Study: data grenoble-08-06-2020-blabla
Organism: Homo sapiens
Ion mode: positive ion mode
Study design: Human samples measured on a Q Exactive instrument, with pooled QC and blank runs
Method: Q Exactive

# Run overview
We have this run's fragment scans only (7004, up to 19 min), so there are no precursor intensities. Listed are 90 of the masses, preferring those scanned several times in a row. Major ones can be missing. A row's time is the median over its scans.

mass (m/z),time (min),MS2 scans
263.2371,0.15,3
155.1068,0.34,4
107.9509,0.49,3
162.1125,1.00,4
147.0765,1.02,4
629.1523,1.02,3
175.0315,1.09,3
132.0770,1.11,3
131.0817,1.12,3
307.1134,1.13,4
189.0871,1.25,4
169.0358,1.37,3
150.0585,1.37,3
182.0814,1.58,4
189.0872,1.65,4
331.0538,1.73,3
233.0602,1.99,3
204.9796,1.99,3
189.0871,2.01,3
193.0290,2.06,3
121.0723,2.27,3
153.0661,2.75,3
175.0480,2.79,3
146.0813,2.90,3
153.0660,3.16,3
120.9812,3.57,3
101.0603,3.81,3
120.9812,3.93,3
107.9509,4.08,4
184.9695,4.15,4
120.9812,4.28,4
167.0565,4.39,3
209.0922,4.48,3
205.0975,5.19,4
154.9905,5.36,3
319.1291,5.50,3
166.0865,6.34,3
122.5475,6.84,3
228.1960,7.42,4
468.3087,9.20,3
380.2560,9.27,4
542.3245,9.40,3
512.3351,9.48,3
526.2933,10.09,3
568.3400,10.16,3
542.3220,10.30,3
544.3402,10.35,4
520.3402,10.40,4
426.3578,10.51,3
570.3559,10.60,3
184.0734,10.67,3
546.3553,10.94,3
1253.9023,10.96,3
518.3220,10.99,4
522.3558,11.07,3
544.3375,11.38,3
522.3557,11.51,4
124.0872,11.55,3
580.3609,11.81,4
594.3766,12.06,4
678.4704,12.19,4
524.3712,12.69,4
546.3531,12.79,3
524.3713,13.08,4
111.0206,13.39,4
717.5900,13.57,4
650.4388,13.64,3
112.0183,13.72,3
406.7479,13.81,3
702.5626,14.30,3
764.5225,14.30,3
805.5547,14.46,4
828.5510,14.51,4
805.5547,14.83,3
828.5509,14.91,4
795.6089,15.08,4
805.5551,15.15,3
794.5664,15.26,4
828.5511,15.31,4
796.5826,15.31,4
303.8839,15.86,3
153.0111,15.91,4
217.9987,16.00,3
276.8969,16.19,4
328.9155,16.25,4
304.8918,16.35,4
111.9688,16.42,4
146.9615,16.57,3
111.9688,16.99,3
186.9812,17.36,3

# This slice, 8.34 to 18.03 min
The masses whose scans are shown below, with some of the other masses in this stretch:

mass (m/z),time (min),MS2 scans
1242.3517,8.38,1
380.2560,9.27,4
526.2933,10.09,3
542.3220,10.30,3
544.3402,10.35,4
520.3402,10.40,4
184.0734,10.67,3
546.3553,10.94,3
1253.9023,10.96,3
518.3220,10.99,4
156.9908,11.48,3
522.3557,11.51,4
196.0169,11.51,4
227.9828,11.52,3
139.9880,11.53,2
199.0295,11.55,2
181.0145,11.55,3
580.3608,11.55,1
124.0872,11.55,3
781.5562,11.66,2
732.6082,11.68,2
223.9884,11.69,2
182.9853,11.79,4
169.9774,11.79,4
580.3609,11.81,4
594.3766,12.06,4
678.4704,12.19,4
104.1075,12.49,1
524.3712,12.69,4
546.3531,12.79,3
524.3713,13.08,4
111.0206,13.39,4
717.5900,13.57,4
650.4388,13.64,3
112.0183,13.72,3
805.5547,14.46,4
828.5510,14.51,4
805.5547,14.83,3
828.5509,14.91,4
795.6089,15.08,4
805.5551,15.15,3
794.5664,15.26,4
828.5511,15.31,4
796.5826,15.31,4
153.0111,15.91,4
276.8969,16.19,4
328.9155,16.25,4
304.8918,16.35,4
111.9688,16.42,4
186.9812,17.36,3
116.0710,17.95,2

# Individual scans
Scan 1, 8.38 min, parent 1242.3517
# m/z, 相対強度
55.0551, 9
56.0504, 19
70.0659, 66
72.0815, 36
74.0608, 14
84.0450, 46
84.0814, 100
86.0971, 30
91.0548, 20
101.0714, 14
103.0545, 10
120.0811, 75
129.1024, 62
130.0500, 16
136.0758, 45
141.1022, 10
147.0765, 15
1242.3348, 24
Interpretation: Fragments with one fitting formula: 136.0758 C8H10NO+, 130.0500 C5H8NO3+, 129.1024 C6H13N2O+, 120.0811 C8H10N+, 103.0545 C8H7+, 101.0714 C4H9N2O+, 91.0548 C7H7+, 86.0971 C5H12N+, 84.0814 C5H10N+, 84.0450 C4H6NO+, 74.0608 C3H8NO+, 72.0815 C4H10N+, 70.0659 C4H8N+. No formula scored well. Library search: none.

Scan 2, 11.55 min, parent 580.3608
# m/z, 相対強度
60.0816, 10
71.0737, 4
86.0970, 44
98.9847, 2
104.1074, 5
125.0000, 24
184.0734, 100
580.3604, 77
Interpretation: Likely formula C28H54NO9P ([M+H]+, ion C28H55NO9P+). (p = 0.94). Likely class: Glycerophospholipids.
Peak formulas, by exact mass:
  580.3604 C28H55NO9P+ precursor
  184.0734 C5H15NO4P+
  125.0000 C2H6O4P+
  104.1074 C5H14NO+
  86.0970 C5H12N+
  60.0816 C3H10N+

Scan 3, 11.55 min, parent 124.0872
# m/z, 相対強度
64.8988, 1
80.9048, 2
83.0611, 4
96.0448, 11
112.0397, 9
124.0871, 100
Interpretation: Best ion formula, uncertain: C6H10N3+. The call may need more than this one scan.

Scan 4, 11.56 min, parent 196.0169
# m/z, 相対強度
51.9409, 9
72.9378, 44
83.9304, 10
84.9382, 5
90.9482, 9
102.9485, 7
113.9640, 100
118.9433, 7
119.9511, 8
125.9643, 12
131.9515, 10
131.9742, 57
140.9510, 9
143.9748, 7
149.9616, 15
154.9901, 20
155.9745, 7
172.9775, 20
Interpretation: Likely inorganic or metal-containing ion. (p = 0.80)

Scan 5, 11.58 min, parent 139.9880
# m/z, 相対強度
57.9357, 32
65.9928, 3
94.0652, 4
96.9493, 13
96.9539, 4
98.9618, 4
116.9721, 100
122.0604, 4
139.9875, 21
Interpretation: Likely inorganic or metal-containing ion. (p = 0.80)

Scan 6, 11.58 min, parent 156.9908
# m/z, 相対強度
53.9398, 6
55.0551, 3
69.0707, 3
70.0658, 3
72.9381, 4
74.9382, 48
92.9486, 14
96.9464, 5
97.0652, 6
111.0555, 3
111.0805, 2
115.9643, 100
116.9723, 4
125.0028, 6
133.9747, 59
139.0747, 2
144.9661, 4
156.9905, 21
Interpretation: Likely inorganic or metal-containing ion. (p = 0.80)

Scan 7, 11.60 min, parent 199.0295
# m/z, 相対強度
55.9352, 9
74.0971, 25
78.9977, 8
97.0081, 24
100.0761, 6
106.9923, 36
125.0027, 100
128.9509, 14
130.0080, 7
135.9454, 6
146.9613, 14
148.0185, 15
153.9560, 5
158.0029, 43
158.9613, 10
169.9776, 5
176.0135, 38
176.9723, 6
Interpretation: No formula scored well. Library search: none.

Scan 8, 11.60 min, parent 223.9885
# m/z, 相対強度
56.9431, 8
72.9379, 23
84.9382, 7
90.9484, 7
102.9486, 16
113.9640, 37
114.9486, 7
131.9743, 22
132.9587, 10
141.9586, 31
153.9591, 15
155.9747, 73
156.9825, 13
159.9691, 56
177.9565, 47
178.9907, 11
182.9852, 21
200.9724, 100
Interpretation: Likely inorganic or metal-containing ion. (p = 0.80)

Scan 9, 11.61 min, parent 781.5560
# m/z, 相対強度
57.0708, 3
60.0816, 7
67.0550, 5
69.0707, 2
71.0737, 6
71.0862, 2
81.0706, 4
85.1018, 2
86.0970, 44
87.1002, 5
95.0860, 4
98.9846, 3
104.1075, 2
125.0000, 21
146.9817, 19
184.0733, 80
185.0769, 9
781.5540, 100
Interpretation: Fragments with one fitting formula: 86.0970 C5H12N+, 81.0706 C6H9+, 67.0550 C5H7+. No formula scored well. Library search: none.

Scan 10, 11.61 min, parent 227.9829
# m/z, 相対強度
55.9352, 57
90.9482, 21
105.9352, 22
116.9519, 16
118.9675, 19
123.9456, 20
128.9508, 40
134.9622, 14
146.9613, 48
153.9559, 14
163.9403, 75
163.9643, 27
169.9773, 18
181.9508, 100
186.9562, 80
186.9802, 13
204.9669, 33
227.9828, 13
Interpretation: Likely inorganic or metal-containing ion. (p = 0.80)

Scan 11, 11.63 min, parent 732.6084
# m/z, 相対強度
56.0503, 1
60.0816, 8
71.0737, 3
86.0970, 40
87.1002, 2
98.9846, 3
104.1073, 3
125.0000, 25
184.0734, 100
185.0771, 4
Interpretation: Best ion formula, uncertain: C41H84N2O6P+. The selected precursor is its M+1 isotope peak. (p = 0.52)

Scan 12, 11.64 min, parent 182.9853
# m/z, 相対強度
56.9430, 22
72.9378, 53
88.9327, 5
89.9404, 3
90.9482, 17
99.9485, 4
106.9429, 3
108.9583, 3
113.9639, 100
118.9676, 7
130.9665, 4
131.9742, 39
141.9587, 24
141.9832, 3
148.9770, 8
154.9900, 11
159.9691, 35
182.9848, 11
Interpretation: Likely inorganic or metal-containing ion. (p = 0.80)

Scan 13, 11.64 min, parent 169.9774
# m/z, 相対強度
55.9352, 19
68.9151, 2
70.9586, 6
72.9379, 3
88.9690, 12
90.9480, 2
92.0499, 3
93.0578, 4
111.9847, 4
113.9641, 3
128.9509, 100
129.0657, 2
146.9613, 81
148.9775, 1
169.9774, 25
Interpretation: Likely inorganic or metal-containing ion. (p = 0.80)

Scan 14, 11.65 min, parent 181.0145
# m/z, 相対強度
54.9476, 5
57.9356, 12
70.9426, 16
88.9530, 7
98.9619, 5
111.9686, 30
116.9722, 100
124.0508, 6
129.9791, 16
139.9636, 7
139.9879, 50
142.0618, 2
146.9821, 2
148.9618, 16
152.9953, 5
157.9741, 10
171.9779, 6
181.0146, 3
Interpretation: Likely inorganic or metal-containing ion. (p = 0.80)

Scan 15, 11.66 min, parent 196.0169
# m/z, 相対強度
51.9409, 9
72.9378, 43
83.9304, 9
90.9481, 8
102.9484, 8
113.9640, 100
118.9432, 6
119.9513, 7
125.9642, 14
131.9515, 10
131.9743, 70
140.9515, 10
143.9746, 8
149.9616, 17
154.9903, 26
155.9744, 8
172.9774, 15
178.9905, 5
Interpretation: Likely inorganic or metal-containing ion. (p = 0.80)

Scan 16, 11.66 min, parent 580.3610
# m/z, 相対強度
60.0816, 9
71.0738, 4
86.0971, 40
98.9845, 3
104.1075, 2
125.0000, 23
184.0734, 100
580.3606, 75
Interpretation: Likely formula C28H54NO9P ([M+H]+, ion C28H55NO9P+). (p = 0.94). Likely class: Glycerophospholipids.
Peak formulas, by exact mass:
  580.3606 C28H55NO9P+ precursor
  184.0734 C5H15NO4P+
  125.0000 C2H6O4P+
  86.0971 C5H12N+
  60.0816 C3H10N+

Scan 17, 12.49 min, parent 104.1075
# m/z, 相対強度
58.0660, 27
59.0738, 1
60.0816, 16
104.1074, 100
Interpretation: Tentatively Choline, C[N+](C)(C)CCO or a related isomer (C5H14NO, [M]+). (p = 0.61). Likely class: Organonitrogen compounds.
Ranked candidates for C5H14NO [M]+:
  46% Choline, C[N+](C)(C)CCO
  54% something else
Peak formulas, by exact mass:
  104.1074 C5H14NO+ precursor
  60.0816 C3H10N+ (C2H4O lost)
  58.0660 C3H8N+ (C2H6O lost)

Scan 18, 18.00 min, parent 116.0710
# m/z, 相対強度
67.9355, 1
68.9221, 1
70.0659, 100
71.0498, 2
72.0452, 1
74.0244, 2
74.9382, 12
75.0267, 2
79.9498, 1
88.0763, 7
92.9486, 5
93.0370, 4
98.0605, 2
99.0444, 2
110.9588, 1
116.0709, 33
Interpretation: Likely Proline, O=C(O)C1CCCN1 or a close isomer (C5H9NO2, [M+H]+). (p = 0.71).
Ranked candidates for C5H9NO2 [M+H]+:
  36% Proline, O=C(O)C1CCCN1
  64% something else
Peak formulas, by exact mass:
  116.0709 C5H10NO2+ precursor
  88.0763 C4H10NO+ (CO lost)
  70.0659 C4H8N+ (CH2O2 lost)

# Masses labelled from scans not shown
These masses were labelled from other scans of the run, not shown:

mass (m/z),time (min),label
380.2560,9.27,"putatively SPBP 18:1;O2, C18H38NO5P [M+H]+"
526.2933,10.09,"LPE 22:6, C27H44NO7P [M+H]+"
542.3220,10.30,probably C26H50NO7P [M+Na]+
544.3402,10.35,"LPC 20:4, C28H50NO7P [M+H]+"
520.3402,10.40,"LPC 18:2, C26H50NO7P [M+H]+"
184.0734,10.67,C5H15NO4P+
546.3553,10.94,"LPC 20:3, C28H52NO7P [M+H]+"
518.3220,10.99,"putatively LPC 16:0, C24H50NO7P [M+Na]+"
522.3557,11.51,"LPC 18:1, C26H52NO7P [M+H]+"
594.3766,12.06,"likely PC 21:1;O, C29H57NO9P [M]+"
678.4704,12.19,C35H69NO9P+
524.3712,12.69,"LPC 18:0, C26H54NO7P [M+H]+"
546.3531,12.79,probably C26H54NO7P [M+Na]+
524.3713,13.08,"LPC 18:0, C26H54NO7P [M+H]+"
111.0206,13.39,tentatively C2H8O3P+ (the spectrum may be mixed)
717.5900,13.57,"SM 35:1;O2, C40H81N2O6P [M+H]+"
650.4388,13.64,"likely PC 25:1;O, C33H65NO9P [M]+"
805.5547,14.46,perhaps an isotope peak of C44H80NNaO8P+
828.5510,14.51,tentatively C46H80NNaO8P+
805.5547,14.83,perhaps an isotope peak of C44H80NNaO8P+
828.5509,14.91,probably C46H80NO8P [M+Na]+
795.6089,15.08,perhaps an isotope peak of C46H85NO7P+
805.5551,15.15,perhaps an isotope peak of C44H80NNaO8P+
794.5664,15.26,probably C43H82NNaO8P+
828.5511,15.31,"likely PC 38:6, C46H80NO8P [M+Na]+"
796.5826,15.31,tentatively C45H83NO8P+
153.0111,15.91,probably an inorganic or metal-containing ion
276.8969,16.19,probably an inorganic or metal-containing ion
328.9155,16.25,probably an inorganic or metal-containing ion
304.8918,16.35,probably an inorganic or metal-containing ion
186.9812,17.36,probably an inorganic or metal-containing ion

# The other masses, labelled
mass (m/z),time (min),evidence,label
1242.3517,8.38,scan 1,unlabelled
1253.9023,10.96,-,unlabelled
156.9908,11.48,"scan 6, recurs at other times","probably an inorganic or metal-containing ion (perhaps background, or a peak's tail)"
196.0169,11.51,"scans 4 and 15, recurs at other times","probably an inorganic or metal-containing ion (perhaps background, or a peak's tail)"
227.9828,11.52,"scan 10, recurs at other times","probably an inorganic or metal-containing ion (perhaps background, or a peak's tail)"
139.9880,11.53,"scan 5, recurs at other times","probably an inorganic or metal-containing ion (perhaps background, or a peak's tail)"
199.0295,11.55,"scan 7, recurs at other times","unlabelled (perhaps background, or a peak's tail)"
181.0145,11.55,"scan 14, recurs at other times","probably an inorganic or metal-containing ion (perhaps background, or a peak's tail)"
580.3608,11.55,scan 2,probably C28H54NO9P [M+H]+
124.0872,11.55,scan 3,tentatively C6H10N3+
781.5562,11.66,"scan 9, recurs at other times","unlabelled (perhaps background, or a peak's tail)"
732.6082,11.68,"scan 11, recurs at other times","perhaps an isotope peak of C41H84N2O6P+ (perhaps background, or a peak's tail)"
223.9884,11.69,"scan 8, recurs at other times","probably an inorganic or metal-containing ion (perhaps background, or a peak's tail)"
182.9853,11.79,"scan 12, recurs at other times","probably an inorganic or metal-containing ion (perhaps background, or a peak's tail)"
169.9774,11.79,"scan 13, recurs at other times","probably an inorganic or metal-containing ion (perhaps background, or a peak's tail)"
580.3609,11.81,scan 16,probably C28H54NO9P [M+H]+
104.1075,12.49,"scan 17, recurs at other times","tentatively Choline or an isomer, C5H14NO [M]+ (perhaps background, or a peak's tail)"
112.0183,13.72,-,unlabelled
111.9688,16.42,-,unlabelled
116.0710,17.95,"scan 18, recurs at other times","likely Proline or an isomer, C5H9NO2 [M+H]+ (perhaps background, or a peak's tail)"